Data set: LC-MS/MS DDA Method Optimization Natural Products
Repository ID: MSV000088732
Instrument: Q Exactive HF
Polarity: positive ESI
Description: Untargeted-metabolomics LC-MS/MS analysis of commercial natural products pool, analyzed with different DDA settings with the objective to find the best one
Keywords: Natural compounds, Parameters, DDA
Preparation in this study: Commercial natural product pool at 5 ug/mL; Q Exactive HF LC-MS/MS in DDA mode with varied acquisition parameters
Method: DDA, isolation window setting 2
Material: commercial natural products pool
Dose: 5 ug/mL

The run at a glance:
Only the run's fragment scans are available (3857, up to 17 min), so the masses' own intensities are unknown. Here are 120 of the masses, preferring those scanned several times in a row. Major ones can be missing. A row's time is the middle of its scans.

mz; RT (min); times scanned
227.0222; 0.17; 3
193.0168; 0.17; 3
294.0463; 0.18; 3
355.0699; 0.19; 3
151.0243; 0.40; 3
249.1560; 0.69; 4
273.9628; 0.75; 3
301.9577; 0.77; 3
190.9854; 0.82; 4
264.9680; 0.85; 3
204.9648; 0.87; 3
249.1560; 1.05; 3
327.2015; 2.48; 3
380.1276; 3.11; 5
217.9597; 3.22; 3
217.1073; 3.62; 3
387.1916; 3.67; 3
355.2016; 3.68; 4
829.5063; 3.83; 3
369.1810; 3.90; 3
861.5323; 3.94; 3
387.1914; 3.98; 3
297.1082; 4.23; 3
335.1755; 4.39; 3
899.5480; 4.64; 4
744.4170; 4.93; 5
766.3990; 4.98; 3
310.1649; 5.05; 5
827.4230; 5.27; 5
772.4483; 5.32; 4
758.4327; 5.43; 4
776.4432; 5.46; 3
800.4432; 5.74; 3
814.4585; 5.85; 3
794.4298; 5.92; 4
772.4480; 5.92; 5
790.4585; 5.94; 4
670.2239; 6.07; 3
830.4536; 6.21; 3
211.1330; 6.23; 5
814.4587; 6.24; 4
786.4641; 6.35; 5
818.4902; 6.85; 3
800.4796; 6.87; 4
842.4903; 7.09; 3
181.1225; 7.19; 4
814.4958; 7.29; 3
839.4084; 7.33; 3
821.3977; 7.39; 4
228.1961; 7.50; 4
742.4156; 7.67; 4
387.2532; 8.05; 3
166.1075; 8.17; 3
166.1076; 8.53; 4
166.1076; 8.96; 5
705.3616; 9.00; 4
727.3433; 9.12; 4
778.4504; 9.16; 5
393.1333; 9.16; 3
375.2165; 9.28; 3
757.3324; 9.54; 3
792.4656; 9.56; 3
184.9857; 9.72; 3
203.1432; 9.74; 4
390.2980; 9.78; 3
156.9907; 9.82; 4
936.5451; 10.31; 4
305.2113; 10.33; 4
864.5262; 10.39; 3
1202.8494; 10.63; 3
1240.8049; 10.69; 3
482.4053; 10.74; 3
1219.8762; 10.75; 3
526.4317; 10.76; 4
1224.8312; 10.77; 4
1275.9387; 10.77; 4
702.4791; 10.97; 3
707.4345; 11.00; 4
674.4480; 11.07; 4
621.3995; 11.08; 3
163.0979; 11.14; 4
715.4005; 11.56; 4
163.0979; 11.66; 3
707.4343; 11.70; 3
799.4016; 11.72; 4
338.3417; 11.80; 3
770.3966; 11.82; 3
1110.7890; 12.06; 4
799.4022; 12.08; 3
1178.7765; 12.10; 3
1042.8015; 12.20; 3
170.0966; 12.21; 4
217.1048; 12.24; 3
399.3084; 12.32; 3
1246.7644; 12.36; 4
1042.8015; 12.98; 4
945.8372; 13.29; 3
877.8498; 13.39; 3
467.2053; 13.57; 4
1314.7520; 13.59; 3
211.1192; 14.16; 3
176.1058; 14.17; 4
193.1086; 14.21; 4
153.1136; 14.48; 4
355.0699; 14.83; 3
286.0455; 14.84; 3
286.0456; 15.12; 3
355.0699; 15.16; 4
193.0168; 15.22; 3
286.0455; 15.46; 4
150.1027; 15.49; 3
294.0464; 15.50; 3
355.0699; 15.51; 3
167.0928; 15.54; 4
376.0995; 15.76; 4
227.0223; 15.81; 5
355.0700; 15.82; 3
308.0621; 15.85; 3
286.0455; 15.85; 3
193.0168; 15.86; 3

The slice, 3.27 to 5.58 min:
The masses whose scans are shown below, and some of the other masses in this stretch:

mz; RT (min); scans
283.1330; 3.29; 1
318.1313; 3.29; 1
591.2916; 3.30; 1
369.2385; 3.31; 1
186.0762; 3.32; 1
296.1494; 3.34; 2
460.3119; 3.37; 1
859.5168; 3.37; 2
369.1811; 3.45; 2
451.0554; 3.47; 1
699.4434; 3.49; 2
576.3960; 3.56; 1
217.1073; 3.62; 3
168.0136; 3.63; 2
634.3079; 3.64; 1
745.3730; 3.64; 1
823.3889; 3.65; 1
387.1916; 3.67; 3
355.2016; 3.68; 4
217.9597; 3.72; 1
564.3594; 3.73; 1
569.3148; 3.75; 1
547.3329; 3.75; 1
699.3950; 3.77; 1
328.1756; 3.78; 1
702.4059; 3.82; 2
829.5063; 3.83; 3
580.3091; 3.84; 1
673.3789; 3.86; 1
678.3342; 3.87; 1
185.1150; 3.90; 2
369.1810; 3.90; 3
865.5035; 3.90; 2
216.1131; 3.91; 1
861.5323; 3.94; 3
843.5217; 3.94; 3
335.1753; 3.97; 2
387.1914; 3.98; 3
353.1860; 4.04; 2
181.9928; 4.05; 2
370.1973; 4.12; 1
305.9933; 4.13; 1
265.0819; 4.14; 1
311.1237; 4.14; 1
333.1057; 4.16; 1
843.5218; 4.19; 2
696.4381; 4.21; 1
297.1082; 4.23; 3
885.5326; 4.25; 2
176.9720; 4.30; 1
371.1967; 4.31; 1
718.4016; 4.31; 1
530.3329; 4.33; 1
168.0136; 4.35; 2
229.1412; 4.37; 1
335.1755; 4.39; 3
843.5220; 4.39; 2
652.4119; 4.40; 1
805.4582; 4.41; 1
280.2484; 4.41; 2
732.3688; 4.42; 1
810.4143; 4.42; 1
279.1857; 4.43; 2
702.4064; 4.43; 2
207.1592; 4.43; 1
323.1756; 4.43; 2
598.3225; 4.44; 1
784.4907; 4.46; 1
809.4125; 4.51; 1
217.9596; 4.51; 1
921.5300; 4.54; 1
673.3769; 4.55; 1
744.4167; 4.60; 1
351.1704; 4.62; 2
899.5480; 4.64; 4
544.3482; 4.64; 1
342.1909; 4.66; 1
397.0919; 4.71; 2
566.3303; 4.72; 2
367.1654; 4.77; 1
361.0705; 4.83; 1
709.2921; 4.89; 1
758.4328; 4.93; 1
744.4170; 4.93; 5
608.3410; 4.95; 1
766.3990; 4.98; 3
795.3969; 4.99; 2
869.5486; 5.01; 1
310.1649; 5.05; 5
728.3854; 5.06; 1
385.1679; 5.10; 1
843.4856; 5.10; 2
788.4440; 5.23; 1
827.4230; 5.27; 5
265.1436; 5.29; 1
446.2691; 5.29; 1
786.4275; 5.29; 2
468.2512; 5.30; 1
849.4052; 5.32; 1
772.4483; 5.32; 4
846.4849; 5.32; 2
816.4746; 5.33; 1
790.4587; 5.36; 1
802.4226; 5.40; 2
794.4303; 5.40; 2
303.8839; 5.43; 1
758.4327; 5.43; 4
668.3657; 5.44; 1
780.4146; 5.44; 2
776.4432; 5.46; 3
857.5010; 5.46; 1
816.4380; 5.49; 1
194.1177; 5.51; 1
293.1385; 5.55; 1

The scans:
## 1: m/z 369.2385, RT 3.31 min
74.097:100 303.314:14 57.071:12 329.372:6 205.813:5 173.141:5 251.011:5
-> Best ion formula, uncertain: C19H33N2O5+. A better scan would help confirm this. Estimated probability 0.75.
Candidates for C19H29NO5 [M+NH4]+, with the chance of each: dipivefrin, CNCC(O)c1ccc(OC(=O)C(C)(C)C)c(OC(=O)C(C)(C)C)c1: 0.25; not listed: 0.75
Peaks: m/z 57.071 C4H9+; m/z 74.097 C4H12N+

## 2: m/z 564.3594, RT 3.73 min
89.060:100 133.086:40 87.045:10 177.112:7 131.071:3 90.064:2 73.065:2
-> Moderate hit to dodecaethylene glycol, OCCOCCOCCOCCOCCOCCOCCOCCOCCOCCOCCOCCO; C24H50O13 as [M+NH4]+. The formula is firmer than the structure.
Peaks: m/z 73.065 C4H9O+; m/z 87.045 C4H7O2+; m/z 89.060 C4H9O2+; m/z 131.071 C6H11O3+; m/z 133.086 C6H13O3+; m/z 177.112 C8H17O4+

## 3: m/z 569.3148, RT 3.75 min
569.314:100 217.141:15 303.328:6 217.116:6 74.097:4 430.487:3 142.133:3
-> Appears at about the same time as scan 2, and the two masses fit one molecule, C24H50O13, as [M+NH4]+ there and [M+Na]+ here. That would make the ion C24H50NaO13+.

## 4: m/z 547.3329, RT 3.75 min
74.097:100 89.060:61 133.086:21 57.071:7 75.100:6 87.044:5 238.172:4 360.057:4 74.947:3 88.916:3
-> Appears at about the same time as scan 2, and the two masses fit one molecule, C24H50O13, as [M+NH4]+ there and [M+H]+ here. The ion is then C24H51O13+.

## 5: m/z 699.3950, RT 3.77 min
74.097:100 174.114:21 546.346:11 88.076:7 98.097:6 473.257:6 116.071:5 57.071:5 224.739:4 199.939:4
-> By mass alone: 116.071 C5H10NO2+, 98.097 C6H12N+, 88.076 C4H10NO+. Formula: undetermined. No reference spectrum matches.

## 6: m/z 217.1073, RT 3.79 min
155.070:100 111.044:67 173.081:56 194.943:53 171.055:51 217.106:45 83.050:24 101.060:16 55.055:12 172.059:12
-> Tentatively Lactone G (AA-DEG), O=C1CCCCC(=O)OCCOCCO1 (C10H16O5, [M+H]+). Estimated probability 0.60.
Candidates for C10H16O5 [M+H]+, with the chance of each: Lactone G (AA-DEG), O=C1CCCCC(=O)OCCOCCO1: 0.60; not listed: 0.40
Peaks: m/z 55.055 C4H7+; m/z 83.050 C5H7O+; m/z 101.060 C5H9O2+; m/z 111.044 C6H7O2+; m/z 155.070 C8H11O3+ loss of C2H6O2; m/z 173.081 C8H13O4+ loss of C2H4O; m/z 217.106 C10H17O5+ (precursor)

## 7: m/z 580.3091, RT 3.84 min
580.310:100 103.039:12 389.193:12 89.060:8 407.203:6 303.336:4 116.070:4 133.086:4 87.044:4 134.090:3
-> By mass alone: 133.086 C6H13O3+, 116.070 C5H10NO2+, 103.039 C4H7O3+, 89.060 C4H9O2+, 87.044 C4H7O2+. Formula: undetermined. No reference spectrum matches.

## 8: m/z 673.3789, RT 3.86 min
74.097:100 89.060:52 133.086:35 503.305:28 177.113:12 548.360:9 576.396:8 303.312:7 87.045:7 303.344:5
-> By mass alone: 133.086 C6H13O3+, 89.060 C4H9O2+, 87.045 C4H7O2+. Formula: undetermined. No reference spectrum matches.

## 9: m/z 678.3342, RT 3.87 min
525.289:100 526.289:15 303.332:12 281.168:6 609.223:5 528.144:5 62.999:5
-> Ranked ion formulas (unconfirmed): C42H49NO5P+, score 0.08. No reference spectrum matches.

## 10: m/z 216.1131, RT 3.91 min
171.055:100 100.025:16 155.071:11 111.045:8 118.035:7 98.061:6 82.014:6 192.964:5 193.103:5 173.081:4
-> Best ion formula, uncertain: C12H14N3O+. Estimated probability 0.58.
Peaks: m/z 98.061 C5H8NO+; m/z 171.055 C10H7N2O+ loss of C2H7N

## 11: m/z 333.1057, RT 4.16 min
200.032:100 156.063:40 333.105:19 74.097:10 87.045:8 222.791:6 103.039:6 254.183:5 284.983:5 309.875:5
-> Ion C14H18N2NaO6+, likely [M+Na]+ of C14H18N2O6; structure open. Estimated probability 0.72.
Peaks: m/z 74.097 C4H12N+; m/z 87.045 C4H7O2+; m/z 103.039 C4H7O3+; m/z 156.063 C5H11NNaO3+; m/z 200.032 C9H7NNaO3+; m/z 333.105 C14H18N2NaO6+ (precursor)

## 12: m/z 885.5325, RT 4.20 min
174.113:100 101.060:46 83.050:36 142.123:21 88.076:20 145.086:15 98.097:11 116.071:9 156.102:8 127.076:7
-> Tentatively spiramycin II, COC1C(OC(C)=O)CC(=O)OC(C)CC=CC=CC(OC2CCC(N(C)C)C(C)O2)C(C)CC(CC=O)C1OC1OC(C)C(OC2CC(C)(O)C(O)C(C)O2)C(N(C)C)C1O (C45H76N2O15, [M+H]+). Estimated probability 0.50.
Candidates for C45H76N2O15 [M+H]+, with the chance of each: spiramycin II, COC1C(OC(C)=O)CC(=O)OC(C)CC=CC=CC(OC2CCC(N(C)C)C(C)O2)C(C)CC(CC=O)C1OC1OC(C)C(OC2CC(C)(O)C(O)C(C)O2)C(N(C)C)C1O: 0.50; COC1C(O)CC(=O)OC(C)CC=CC=CC(OC2CCC(N(C)C)C(C)O2)C(C)CC(CC=O)C1OC1OC(C)C(OC2CC(C)(O)C(O)C(C)O2)C(N(C)C)C1OC(C)=O: 0.08; not listed: 0.42
Peaks: m/z 83.050 C5H7O+; m/z 88.076 C4H10NO+; m/z 98.097 C6H12N+; m/z 101.060 C5H9O2+; m/z 116.071 C5H10NO2+; m/z 127.076 C7H11O2+; m/z 142.123 C8H16NO+; m/z 145.086 C7H13O3+; m/z 156.102 C8H14NO2+; m/z 174.113 C8H16NO3+

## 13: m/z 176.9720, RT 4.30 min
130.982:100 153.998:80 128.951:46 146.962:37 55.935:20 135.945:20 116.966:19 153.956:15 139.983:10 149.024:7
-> Likely inorganic or metal-containing ion. Estimated probability 0.80.

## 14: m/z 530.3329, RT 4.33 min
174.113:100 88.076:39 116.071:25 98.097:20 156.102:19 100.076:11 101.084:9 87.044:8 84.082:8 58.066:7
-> Best ion formula, uncertain: C27H48NO9+. Estimated probability 0.61. Likely class: Organooxygen compounds.
Peaks: m/z 58.066 C3H8N+; m/z 84.082 C5H10N+; m/z 87.044 C4H7O2+; m/z 88.076 C4H10NO+; m/z 98.097 C6H12N+; m/z 100.076 C5H10NO+; m/z 116.071 C5H10NO2+; m/z 156.102 C8H14NO2+; m/z 174.113 C8H16NO3+

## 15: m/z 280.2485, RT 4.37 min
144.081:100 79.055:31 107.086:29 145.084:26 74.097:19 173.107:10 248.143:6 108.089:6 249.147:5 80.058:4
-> By mass alone: 79.055 C6H7+. Formula: undetermined. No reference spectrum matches.

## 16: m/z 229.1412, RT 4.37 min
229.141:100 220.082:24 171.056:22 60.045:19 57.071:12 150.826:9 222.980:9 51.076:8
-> The ion is C10H22NaO4+. This ion alone may not settle the call.

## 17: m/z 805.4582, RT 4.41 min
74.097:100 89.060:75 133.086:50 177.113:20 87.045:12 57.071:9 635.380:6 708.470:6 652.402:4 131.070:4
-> By mass alone: 133.086 C6H13O3+, 89.060 C4H9O2+, 87.045 C4H7O2+. Formula: undetermined. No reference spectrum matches.

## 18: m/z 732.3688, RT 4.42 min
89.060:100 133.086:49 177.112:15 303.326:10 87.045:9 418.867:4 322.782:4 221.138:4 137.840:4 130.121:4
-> Tentatively O=S(=O)(O)OCCOCCOCCOCCOCCOCCOCCOCCOCCOCCOCCOCCOCCOCCO (C28H58O18S, [M+NH4]+). Estimated probability 0.66.
Candidates for C28H58O18S [M+NH4]+, with the chance of each: O=S(=O)(O)OCCOCCOCCOCCOCCOCCOCCOCCOCCOCCOCCOCCOCCOCCO: 0.66; not listed: 0.34
Peaks: m/z 87.045 C4H7O2+; m/z 89.060 C4H9O2+; m/z 133.086 C6H13O3+; m/z 177.112 C8H17O4+; m/z 221.138 C10H21O5+

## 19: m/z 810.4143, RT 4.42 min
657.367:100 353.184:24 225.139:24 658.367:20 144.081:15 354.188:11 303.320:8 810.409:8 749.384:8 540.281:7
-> Best ion formula, uncertain: C46H57N4O9+. What was isolated is the M+1 isotope of that ion. Estimated probability 0.65.

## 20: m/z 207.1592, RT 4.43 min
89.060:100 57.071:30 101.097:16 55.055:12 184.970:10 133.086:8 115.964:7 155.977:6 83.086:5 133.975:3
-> Likely Triethylene glycol monobutyl ether, CCCCOCCOCCOCCO (C10H22O4, [M+H]+). Estimated probability 0.90. Likely class: Organooxygen compounds.
Candidates for C10H22O4 [M+H]+, with the chance of each: Triethylene glycol monobutyl ether, CCCCOCCOCCOCCO: 0.90; not listed: 0.10
Peaks: m/z 55.055 C4H7+; m/z 57.071 C4H9+ (piece *CCCC); m/z 83.086 C6H11+; m/z 89.060 C4H9O2+ (piece *CCOCCO); m/z 101.097 C6H13O+ (piece *CCOCCCC); m/z 133.086 C6H13O3+ (piece *CCOCCOCCO)

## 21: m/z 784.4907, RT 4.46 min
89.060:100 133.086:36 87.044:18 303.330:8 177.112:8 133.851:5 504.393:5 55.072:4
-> Likely HO-PEG17-OH, OCCOCCOCCOCCOCCOCCOCCOCCOCCOCCOCCOCCOCCOCCOCCOCCOCCO (C34H70O18, [M+NH4]+). Estimated probability 0.86.
Candidates for C34H70O18 [M+NH4]+, with the chance of each: HO-PEG17-OH, OCCOCCOCCOCCOCCOCCOCCOCCOCCOCCOCCOCCOCCOCCOCCOCCOCCO: 0.86; not listed: 0.14
Peaks: m/z 87.044 C4H7O2+; m/z 89.060 C4H9O2+ (piece *CCOCCO); m/z 133.086 C6H13O3+ (piece *CCOCCOCCO); m/z 177.112 C8H17O4+ (piece *CCOCCOCCOCCO)

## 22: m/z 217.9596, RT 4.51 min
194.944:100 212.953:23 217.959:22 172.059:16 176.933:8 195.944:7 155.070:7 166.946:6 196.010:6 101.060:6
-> Likely inorganic or metal-containing ion. A better scan would help confirm this. Estimated probability 0.78.

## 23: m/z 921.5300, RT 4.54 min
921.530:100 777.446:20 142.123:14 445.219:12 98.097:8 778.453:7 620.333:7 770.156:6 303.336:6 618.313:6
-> The ion is C46H78N2NaO15+.

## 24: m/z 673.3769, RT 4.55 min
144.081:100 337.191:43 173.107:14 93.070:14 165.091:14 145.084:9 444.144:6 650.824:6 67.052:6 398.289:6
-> By mass alone: 144.081 C10H10N+, 93.070 C7H9+. Formula: undetermined. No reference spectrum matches.

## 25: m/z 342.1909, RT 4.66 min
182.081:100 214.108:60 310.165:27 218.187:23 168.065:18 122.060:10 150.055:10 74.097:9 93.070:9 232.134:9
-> Ion C17H28NO6+, likely [M+H]+ of C17H27NO6; structure open. Estimated probability 0.85.
Peaks: m/z 74.097 C4H12N+; m/z 93.070 C7H9+; m/z 122.060 C7H8NO+; m/z 150.055 C8H8NO2+; m/z 168.065 C8H10NO3+; m/z 182.081 C9H12NO3+; m/z 214.108 C10H16NO4+; m/z 232.134 C14H18NO2+; m/z 310.165 C16H24NO5+ loss of CH4O

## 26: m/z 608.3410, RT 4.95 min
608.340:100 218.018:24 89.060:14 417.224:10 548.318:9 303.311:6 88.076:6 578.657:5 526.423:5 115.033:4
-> By mass alone: 89.060 C4H9O2+, 88.076 C4H10NO+. Formula: undetermined. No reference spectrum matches.

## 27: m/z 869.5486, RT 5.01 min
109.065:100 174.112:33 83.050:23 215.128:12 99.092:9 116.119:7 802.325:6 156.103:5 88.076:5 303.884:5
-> By mass alone: 174.112 C8H16NO3+, 109.065 C7H9O+, 83.050 C5H7O+. Formula: undetermined. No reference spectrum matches.

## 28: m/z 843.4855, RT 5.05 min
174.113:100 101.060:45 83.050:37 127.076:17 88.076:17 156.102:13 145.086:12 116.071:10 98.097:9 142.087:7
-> The ion is C42H71N2O15+. Estimated probability 0.98.
Peaks: m/z 83.050 C5H7O+; m/z 88.076 C4H10NO+; m/z 98.097 C6H12N+; m/z 101.060 C5H9O2+; m/z 116.071 C5H10NO2+; m/z 127.076 C7H11O2+; m/z 142.087 C7H12NO2+; m/z 145.086 C7H13O3+; m/z 156.102 C8H14NO2+; m/z 174.113 C8H16NO3+

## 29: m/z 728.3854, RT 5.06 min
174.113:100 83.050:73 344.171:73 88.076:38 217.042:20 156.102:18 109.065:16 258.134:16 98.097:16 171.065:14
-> The ion is C36H58NO14+. Estimated probability 0.99.
Peaks: m/z 83.050 C5H7O+; m/z 88.076 C4H10NO+; m/z 98.097 C6H12N+; m/z 109.065 C7H9O+; m/z 156.102 C8H14NO2+; m/z 171.065 C8H11O4+; m/z 174.113 C8H16NO3+; m/z 258.134 C12H20NO5+; m/z 344.171 C16H26NO7+

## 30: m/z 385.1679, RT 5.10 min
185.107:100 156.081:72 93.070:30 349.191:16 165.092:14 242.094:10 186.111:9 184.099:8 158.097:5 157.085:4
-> Best ion formula, uncertain: C22H26ClN2O2+. Estimated probability 0.50.
Peaks: m/z 93.070 C7H9+; m/z 156.081 C11H10N+; m/z 158.097 C11H12N+; m/z 165.092 C10H13O2+; m/z 185.107 C12H13N2+; m/z 242.094 C12H17ClNO2+; m/z 349.191 C22H25N2O2+ loss of HCl

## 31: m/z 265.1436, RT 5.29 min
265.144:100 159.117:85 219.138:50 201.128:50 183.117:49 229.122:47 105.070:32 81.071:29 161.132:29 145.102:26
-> Ion C15H21O4+, likely [M+H]+ of C15H20O4; structure open. Estimated probability 0.94.
Candidates for C15H20O4 [M+H]+, with the chance of each: Burrodin, C=C1C(=O)OC2CC(C)C3C(O)CC(=O)C3(C)CC12: 0.24; C=C1CCC2C(C)=CCC3C(OC(=O)C3(O)CO)C12: 0.05; not listed: 0.71
Peaks: m/z 81.071 C6H9+; m/z 105.070 C8H9+; m/z 145.102 C11H13+; m/z 159.117 C12H15+; m/z 161.132 C12H17+; m/z 183.117 C14H15+; m/z 201.128 C14H17O+ loss of CH2O2 + H2O; m/z 219.138 C14H19O2+ loss of CH2O2; m/z 229.122 C15H17O2+ loss of 2 H2O; m/z 265.144 C15H21O4+ (precursor)

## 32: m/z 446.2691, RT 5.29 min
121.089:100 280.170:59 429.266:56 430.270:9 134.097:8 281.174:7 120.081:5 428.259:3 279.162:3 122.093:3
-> [M+H]+ of C29H35NO3; a weak lead is CN(C)c1ccc(C2CC3(C)C(CCC3(O)C#CCO)C3CCC4=CC(=O)CCC4=C23)cc1 or something close to it. Estimated probability 0.50.
Candidates for C29H35NO3 [M+H]+, with the chance of each: CN(C)c1ccc(C2CC3(C)C(CCC3(O)C#CCO)C3CCC4=CC(=O)CCC4=C23)cc1: 0.16; CC#CC1(O)CCC2C3CCC4=CC(=O)CCC4=C3C(c3ccc([N+](C)(C)[O-])cc3)CC21C: 0.13; CC#CC1(O)CCC2C3CCC4=CC(=O)CCC4=C3C(c3ccc(N(C)C)cc3)OCC21C: 0.05; CC#CC1(O)OCCC2C3CCC4=CC(=O)CCC4=C3C(c3ccc(N(C)C)cc3)CC21C: 0.03; CN(C)c1ccc(C2CC3(C)C(CCC34CCC(=O)O4)C3CCC4=CC(=O)CCC4=C23)cc1: 0.03; not listed: 0.60
Peaks: m/z 120.081 C8H10N+; m/z 121.089 C8H11N+•; m/z 134.097 C9H12N+; m/z 280.170 C19H22NO+; m/z 429.266 C29H35NO2+•

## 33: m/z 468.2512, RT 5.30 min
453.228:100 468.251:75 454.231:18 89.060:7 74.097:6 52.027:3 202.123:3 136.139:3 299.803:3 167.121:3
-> Comes out with scan 32, and together they fit one molecule, C29H35NO3, as [M+H]+ there and [M+Na]+ here. So this ion is probably C29H35NNaO3+.
Peaks: m/z 74.097 C4H12N+; m/z 453.228 C28H32NNaO3+•; m/z 468.251 C29H35NNaO3+ (precursor)

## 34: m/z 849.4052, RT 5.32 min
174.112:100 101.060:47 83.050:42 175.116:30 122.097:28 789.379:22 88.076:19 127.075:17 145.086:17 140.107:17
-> Ion C46H58N4NaO10+, likely [M+Na]+ of C46H58N4O10; structure open. This ion alone may not settle the call. Estimated probability 0.79.
Peaks: m/z 83.050 C5H7O+; m/z 88.076 C4H10NO+; m/z 101.060 C5H9O2+; m/z 122.097 C8H12N+; m/z 127.075 C7H11O2+; m/z 140.107 C8H14NO+; m/z 145.086 C7H13O3+; m/z 174.112 C8H16NO3+

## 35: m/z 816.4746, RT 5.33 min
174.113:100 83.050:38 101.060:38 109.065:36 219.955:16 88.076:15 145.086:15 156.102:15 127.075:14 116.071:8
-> Ion C41H70NO15+, likely [M+H]+ of C41H69NO15; structure open. Estimated probability 0.96.
Peaks: m/z 83.050 C5H7O+; m/z 88.076 C4H10NO+; m/z 101.060 C5H9O2+; m/z 109.065 C7H9O+; m/z 116.071 C5H10NO2+; m/z 127.075 C7H11O2+; m/z 145.086 C7H13O3+; m/z 156.102 C8H14NO2+; m/z 174.113 C8H16NO3+

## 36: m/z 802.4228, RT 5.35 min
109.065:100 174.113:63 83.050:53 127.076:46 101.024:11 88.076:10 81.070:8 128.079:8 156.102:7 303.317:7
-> The ion is C39H64NO16+. Estimated probability 0.99.
Peaks: m/z 81.070 C6H9+; m/z 83.050 C5H7O+; m/z 88.076 C4H10NO+; m/z 101.024 C4H5O3+; m/z 109.065 C7H9O+; m/z 127.076 C7H11O2+; m/z 156.102 C8H14NO2+; m/z 174.113 C8H16NO3+

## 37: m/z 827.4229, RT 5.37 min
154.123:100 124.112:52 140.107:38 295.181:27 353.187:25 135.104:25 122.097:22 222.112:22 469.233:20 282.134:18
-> Elutes with scan 34, and the two masses fit one molecule, C46H58N4O10, as [M+Na]+ there and [M+H]+ here. The ion is then C46H59N4O10+.
Candidates for C46H58N4O10 [M+H]+, with the chance of each: CCC1(O)CC2CN(CCc3c([nH]c4ccccc34)C(C(=O)OC)(c3cc4c(cc3OC)N(C)C3C(O)(C(=O)OC)C(OC(C)=O)C5(CC)C=CC[N+]6([O-])CCC43C56)C2)C1: 0.10; CCC1(O)CC2CC(C(=O)OC)(c3cc4c(cc3OC)N(C)C3C(O)(C(=O)OC)C(OC(C)=O)C5(CC)C=CCN6CCC43C65)c3[nH]c4ccccc4c3CC[N+]([O-])(C2)C1: 0.07; CCC1(O)CC2CN(CCc3c([nH]c4ccccc34)C(C(=O)OC)(c3cc4c(cc3OC)N(C)C3C(O)(C(=O)OC)C(OC(=O)CO)C5(CC)C=CCN6CCC43C65)C2)C1: 0.07; not listed: 0.76
Peaks: m/z 122.097 C8H12N+; m/z 124.112 C8H14N+; m/z 135.104 C9H13N+•; m/z 140.107 C8H14NO+; m/z 154.123 C9H16NO+; m/z 222.112 C12H16NO3+; m/z 282.134 C14H20NO5+; m/z 295.181 C19H23N2O+; m/z 353.187 C21H25N2O3+; m/z 469.233 C26H33N2O6+

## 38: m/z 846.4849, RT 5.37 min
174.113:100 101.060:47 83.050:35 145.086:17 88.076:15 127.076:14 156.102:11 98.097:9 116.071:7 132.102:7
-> The ion is C42H72NO16+. Estimated probability 1.00. Likely class: Organooxygen compounds.
Peaks: m/z 83.050 C5H7O+; m/z 88.076 C4H10NO+; m/z 98.097 C6H12N+; m/z 101.060 C5H9O2+; m/z 116.071 C5H10NO2+; m/z 127.076 C7H11O2+; m/z 132.102 C6H14NO2+; m/z 145.086 C7H13O3+; m/z 156.102 C8H14NO2+; m/z 174.113 C8H16NO3+

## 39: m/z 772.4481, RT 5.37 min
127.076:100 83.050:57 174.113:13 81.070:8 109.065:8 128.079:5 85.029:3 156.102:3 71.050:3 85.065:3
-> The ion is C39H66NO14+. Estimated probability 1.00.
Peaks: m/z 81.070 C6H9+; m/z 83.050 C5H7O+; m/z 109.065 C7H9O+; m/z 127.076 C7H11O2+; m/z 174.113 C8H16NO3+

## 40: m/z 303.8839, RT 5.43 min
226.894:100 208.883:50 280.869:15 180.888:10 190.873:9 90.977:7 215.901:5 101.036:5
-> Likely inorganic or metal-containing ion. Estimated probability 0.80.

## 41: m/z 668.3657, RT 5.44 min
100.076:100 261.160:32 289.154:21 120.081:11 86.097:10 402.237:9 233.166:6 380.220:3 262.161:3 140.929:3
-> Ion C35H50N5O8+, likely [M+H]+ of C35H49N5O8; structure open. Estimated probability 0.97.
Peaks: m/z 86.097 C5H12N+; m/z 100.076 C5H10NO+; m/z 120.081 C8H10N+; m/z 233.166 C14H21N2O+; m/z 261.160 C15H21N2O2+; m/z 289.154 C16H21N2O3+

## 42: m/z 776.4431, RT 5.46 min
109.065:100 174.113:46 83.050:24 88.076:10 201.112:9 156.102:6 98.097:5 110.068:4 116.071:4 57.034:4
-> The ion is C38H66NO15+. Estimated probability 0.99.
Peaks: m/z 83.050 C5H7O+; m/z 88.076 C4H10NO+; m/z 98.097 C6H12N+; m/z 109.065 C7H9O+; m/z 116.071 C5H10NO2+; m/z 156.102 C8H14NO2+; m/z 174.113 C8H16NO3+; m/z 201.112 C10H17O4+

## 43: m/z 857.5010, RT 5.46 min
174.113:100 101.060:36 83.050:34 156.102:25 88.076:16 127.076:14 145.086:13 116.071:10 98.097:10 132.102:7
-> Level 3: related to the [M+H]+ ion of Spiramycin, COC1C(O)CC(=O)OC(C)CC=CC=CC(OC2CCC(N(C)C)C(C)O2)C(C)CC(CC=O)C1OC1OC(C)C(OC2CC(C)(O)C(O)C(C)O2)C(N(C)C)C1O, with +O -H2 (+13.9793 Da). (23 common, 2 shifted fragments) That gives C43H72N2O15 ([M+H]+). Suggests CH2 oxidized to a carbonyl. The link is tentative.
Peaks: m/z 83.050 C5H7O+; m/z 88.076 C4H10NO+; m/z 98.097 C6H12N+; m/z 101.060 C5H9O2+; m/z 116.071 C5H10NO2+; m/z 127.076 C7H11O2+; m/z 132.102 C6H14NO2+; m/z 145.086 C7H13O3+; m/z 156.102 C8H14NO2+; m/z 174.113 C8H16NO3+

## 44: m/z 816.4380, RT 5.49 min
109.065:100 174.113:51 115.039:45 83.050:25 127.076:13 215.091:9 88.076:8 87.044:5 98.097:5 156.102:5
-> The ion is C40H66NO16+. Estimated probability 0.99.
Peaks: m/z 83.050 C5H7O+; m/z 87.044 C4H7O2+; m/z 88.076 C4H10NO+; m/z 98.097 C6H12N+; m/z 109.065 C7H9O+; m/z 115.039 C5H7O3+; m/z 127.076 C7H11O2+; m/z 156.102 C8H14NO2+; m/z 174.113 C8H16NO3+; m/z 215.091 C10H15O5+

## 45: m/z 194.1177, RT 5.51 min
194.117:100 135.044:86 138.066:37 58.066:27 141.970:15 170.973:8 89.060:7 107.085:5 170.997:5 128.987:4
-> Ion C11H16NO2+, likely [M+H]+ of C11H15NO2; structure open. Estimated probability 0.96.
Candidates for C11H15NO2 [M+H]+, with the chance of each: 1,3-Benzodioxolylbutanamine, CCC(N)Cc1ccc2c(c1)OCO2: 0.08; CNC(C)Cc1cccc(C(=O)O)c1 (in silico): 0.03; not listed: 0.89
Peaks: m/z 58.066 C3H8N+; m/z 107.085 C8H11+ loss of C3H5NO2; m/z 135.044 C8H7O2+ loss of C3H9N; m/z 194.117 C11H16NO2+ (precursor)

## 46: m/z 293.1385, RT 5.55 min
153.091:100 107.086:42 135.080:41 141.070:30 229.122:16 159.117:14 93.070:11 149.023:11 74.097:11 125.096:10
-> Ion C16H21O5+, likely [M+H]+ of C16H20O5; structure open. Estimated probability 0.89.
Peaks: m/z 93.070 C7H9+; m/z 107.086 C8H11+; m/z 125.096 C8H13O+; m/z 135.080 C9H11O+; m/z 141.070 C11H9+; m/z 149.023 C8H5O3+; m/z 153.091 C9H13O2+; m/z 159.117 C12H15+; m/z 229.122 C15H17O2+ loss of CH2O2 + H2O

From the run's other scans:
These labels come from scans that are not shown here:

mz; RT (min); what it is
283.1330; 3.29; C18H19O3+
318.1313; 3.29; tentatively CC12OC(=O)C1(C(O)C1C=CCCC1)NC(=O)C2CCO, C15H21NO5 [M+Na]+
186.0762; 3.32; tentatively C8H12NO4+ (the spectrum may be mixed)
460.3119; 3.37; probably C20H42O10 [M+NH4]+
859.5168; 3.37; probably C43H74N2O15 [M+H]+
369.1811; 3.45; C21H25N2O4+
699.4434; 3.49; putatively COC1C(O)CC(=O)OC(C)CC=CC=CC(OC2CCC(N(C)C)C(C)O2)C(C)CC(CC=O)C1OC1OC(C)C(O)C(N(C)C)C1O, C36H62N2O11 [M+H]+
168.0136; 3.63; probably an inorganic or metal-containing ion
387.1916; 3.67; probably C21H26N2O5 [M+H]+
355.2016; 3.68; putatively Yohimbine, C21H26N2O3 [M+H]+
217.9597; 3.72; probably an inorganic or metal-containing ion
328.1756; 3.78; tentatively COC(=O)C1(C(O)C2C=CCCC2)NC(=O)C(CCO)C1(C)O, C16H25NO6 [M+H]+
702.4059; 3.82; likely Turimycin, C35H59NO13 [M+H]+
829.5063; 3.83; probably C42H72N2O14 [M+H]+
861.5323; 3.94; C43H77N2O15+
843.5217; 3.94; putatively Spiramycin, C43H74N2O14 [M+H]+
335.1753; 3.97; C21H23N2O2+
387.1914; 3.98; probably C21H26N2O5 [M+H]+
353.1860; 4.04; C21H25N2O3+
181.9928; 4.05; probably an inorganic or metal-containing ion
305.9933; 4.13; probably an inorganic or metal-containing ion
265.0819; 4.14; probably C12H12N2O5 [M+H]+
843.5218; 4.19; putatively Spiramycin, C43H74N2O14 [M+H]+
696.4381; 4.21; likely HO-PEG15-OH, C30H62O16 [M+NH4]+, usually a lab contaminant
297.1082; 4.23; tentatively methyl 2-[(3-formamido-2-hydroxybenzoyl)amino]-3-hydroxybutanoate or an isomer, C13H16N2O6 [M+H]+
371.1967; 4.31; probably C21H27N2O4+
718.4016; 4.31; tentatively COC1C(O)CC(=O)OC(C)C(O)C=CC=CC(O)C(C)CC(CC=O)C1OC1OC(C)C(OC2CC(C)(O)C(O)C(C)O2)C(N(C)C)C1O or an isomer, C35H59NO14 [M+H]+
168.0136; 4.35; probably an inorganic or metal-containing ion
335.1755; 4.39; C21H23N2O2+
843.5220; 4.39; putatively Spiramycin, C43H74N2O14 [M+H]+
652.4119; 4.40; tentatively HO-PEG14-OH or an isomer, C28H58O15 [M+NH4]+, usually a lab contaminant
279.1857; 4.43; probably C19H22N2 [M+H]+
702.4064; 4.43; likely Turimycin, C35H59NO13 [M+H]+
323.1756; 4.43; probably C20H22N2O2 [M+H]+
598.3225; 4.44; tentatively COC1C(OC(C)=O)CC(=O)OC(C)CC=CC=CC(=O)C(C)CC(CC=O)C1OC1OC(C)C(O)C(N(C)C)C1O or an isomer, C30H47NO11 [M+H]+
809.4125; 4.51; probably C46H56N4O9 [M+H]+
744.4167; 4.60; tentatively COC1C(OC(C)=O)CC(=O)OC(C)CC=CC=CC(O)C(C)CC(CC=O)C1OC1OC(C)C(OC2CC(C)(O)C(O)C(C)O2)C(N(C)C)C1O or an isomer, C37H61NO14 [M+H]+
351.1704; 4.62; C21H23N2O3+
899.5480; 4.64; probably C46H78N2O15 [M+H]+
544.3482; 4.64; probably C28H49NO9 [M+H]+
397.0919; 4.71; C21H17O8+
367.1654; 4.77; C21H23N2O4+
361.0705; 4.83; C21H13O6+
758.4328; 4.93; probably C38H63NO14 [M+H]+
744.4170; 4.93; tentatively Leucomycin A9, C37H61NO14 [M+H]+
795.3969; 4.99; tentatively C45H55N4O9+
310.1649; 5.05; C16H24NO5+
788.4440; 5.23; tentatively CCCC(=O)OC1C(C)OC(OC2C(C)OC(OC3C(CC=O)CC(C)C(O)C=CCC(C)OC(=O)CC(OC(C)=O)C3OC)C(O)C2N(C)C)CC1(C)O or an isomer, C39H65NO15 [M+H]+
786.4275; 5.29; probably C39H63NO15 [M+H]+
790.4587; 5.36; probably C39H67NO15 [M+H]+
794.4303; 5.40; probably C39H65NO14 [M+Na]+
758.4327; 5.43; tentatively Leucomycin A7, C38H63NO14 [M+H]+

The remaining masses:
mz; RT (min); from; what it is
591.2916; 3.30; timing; probably [2M+H]+ of the molecule that gives 318.1313 (tentatively CC12OC(=O)C1(C(O)C1C=CCCC1)NC(=O)C2CCO)
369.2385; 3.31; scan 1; tentatively C19H33N2O5+
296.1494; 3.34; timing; probably [M+H]+ of the molecule that gives 318.1313 (tentatively CC12OC(=O)C1(C(O)C1C=CCCC1)NC(=O)C2CCO)
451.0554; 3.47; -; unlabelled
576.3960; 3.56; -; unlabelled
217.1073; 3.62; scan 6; tentatively Lactone G (AA-DEG), C10H16O5 [M+H]+, usually a lab contaminant
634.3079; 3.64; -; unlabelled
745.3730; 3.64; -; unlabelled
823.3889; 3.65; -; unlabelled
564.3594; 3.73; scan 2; tentatively dodecaethylene glycol or an isomer, C24H50O13 [M+NH4]+, usually a lab contaminant
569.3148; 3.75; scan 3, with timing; probably [M+Na]+ of the molecule that gives 564.3594 (tentatively dodecaethylene glycol or an isomer), usually a lab contaminant
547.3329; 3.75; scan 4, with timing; probably [M+H]+ of the molecule that gives 564.3594 (tentatively dodecaethylene glycol or an isomer), usually a lab contaminant
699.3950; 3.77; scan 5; unlabelled
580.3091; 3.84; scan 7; unlabelled
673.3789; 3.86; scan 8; unlabelled
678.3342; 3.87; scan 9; unlabelled
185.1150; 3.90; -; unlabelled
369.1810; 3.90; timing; probably [M+H-H2O]+ of the molecule that gives 387.1914 (C21H26N2O5)
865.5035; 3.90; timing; probably [M+Na]+ of the molecule that gives 843.5217 (putatively Spiramycin)
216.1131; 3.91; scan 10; tentatively C12H14N3O+
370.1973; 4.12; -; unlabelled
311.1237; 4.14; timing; probably [M+H]+ of the molecule that gives 333.1057 (C14H18N2O6)
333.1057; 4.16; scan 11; probably C14H18N2O6 [M+Na]+
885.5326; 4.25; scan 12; tentatively spiramycin II, C45H76N2O15 [M+H]+
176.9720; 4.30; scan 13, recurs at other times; probably an inorganic or metal-containing ion (perhaps background, or a peak's tail)
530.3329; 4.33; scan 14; tentatively C27H48NO9+
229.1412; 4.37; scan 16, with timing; probably [M+Na]+ of the molecule that gives 207.1592 (likely Triethylene glycol monobutyl ether), usually a lab contaminant
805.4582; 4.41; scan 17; unlabelled
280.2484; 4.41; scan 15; unlabelled
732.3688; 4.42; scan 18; tentatively O=S(=O)(O)OCCOCCOCCOCCOCCOCCOCCOCCOCCOCCOCCOCCOCCOCCO, C28H58O18S [M+NH4]+, usually a lab contaminant
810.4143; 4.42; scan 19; perhaps an isotope peak of C46H57N4O9+
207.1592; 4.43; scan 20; likely Triethylene glycol monobutyl ether, C10H22O4 [M+H]+, usually a lab contaminant
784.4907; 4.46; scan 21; likely HO-PEG17-OH, C34H70O18 [M+NH4]+, usually a lab contaminant
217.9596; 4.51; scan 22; probably an inorganic or metal-containing ion
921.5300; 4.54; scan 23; probably C46H78N2NaO15+
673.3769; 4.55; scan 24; unlabelled
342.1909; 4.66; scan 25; probably C17H27NO6 [M+H]+
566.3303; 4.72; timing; probably [M+Na]+ of the molecule that gives 544.3482 (C28H49NO9)
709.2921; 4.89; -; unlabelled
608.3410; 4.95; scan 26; unlabelled
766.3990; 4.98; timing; probably [M+Na]+ of the molecule that gives 744.4170 (tentatively Leucomycin A9)
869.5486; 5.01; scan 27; unlabelled
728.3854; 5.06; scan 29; C36H58NO14+
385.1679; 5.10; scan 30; tentatively C22H26ClN2O2+
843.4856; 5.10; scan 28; C42H71N2O15+
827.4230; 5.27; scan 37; probably C46H58N4O10 [M+H]+
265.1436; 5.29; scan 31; probably C15H20O4 [M+H]+
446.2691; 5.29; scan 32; tentatively CN(C)c1ccc(C2CC3(C)C(CCC3(O)C#CCO)C3CCC4=CC(=O)CCC4=C23)cc1 or an isomer, C29H35NO3 [M+H]+
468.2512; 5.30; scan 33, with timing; probably [M+Na]+ of the molecule that gives 446.2691 (C29H35NO3)
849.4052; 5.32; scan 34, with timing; probably [M+Na]+ of the molecule that gives 827.4230 (C46H58N4O10)
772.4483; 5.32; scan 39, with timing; probably [M+H]+ of the molecule that gives 794.4303 (C39H65NO14)
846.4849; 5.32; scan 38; C42H72NO16+
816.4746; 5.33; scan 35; probably C41H69NO15 [M+H]+
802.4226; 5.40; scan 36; C39H64NO16+
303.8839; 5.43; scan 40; probably an inorganic or metal-containing ion
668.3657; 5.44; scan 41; probably C35H49N5O8 [M+H]+
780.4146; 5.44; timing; probably [M+Na]+ of the molecule that gives 758.4327 (tentatively Leucomycin A7)
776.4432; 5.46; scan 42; C38H66NO15+
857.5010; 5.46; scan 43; probably C43H72N2O15 [M+H]+
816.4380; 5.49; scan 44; C40H66NO16+
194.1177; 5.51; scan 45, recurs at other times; probably C11H15NO2 [M+H]+ (perhaps background, or a peak's tail)
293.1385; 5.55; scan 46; probably C16H20O5 [M+H]+

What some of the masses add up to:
- At 3.29 min, 3 masses probably come from one molecule, tentatively CC12OC(=O)C1(C(O)C1C=CCCC1)NC(=O)C2CCO (C15H21NO5): 318.1313 [M+Na]+, 296.1494 [M+H]+ and 591.2916 [2M+H]+.
- At 3.73 min, 3 masses probably come from one molecule, tentatively dodecaethylene glycol or an isomer (C24H50O13), usually a lab contaminant: 564.3594 [M+NH4]+, 547.3329 [M+H]+ and 569.3148 [M+Na]+.
- At 3.94 min, 2 masses probably come from one molecule, putatively Spiramycin (C43H74N2O14): 843.5217 [M+H]+ and 865.5035 [M+Na]+.
- At 3.98 min, 2 masses probably come from one molecule, C21H26N2O5: 387.1914 [M+H]+ and 369.1810 [M+H-H2O]+.
- At 4.16 min, 2 masses probably come from one molecule, C14H18N2O6: 333.1057 [M+Na]+ and 311.1237 [M+H]+.
- At 4.43 min, 2 masses probably come from one molecule, likely Triethylene glycol monobutyl ether (C10H22O4), usually a lab contaminant: 207.1592 [M+H]+ and 229.1412 [M+Na]+.
- At 4.64 min, 2 masses probably come from one molecule, C28H49NO9: 544.3482 [M+H]+ and 566.3303 [M+Na]+.
- At 4.93 min, 2 masses probably come from one molecule, tentatively Leucomycin A9 (C37H61NO14): 744.4170 [M+H]+ and 766.3990 [M+Na]+.
- At 5.27 min, 2 masses probably come from one molecule, C46H58N4O10: 827.4230 [M+H]+ and 849.4052 [M+Na]+.
- At 5.29 min, 2 masses probably come from one molecule, tentatively CN(C)c1ccc(C2CC3(C)C(CCC3(O)C#CCO)C3CCC4=CC(=O)CCC4=C23)cc1 or an isomer (C29H35NO3): 446.2691 [M+H]+ and 468.2512 [M+Na]+.
- At 5.40 min, 2 masses probably come from one molecule, C39H65NO14: 794.4303 [M+Na]+ and 772.4483 [M+H]+.
- At 5.43 min, 2 masses probably come from one molecule, tentatively Leucomycin A7 (C38H63NO14): 758.4327 [M+H]+ and 780.4146 [M+Na]+.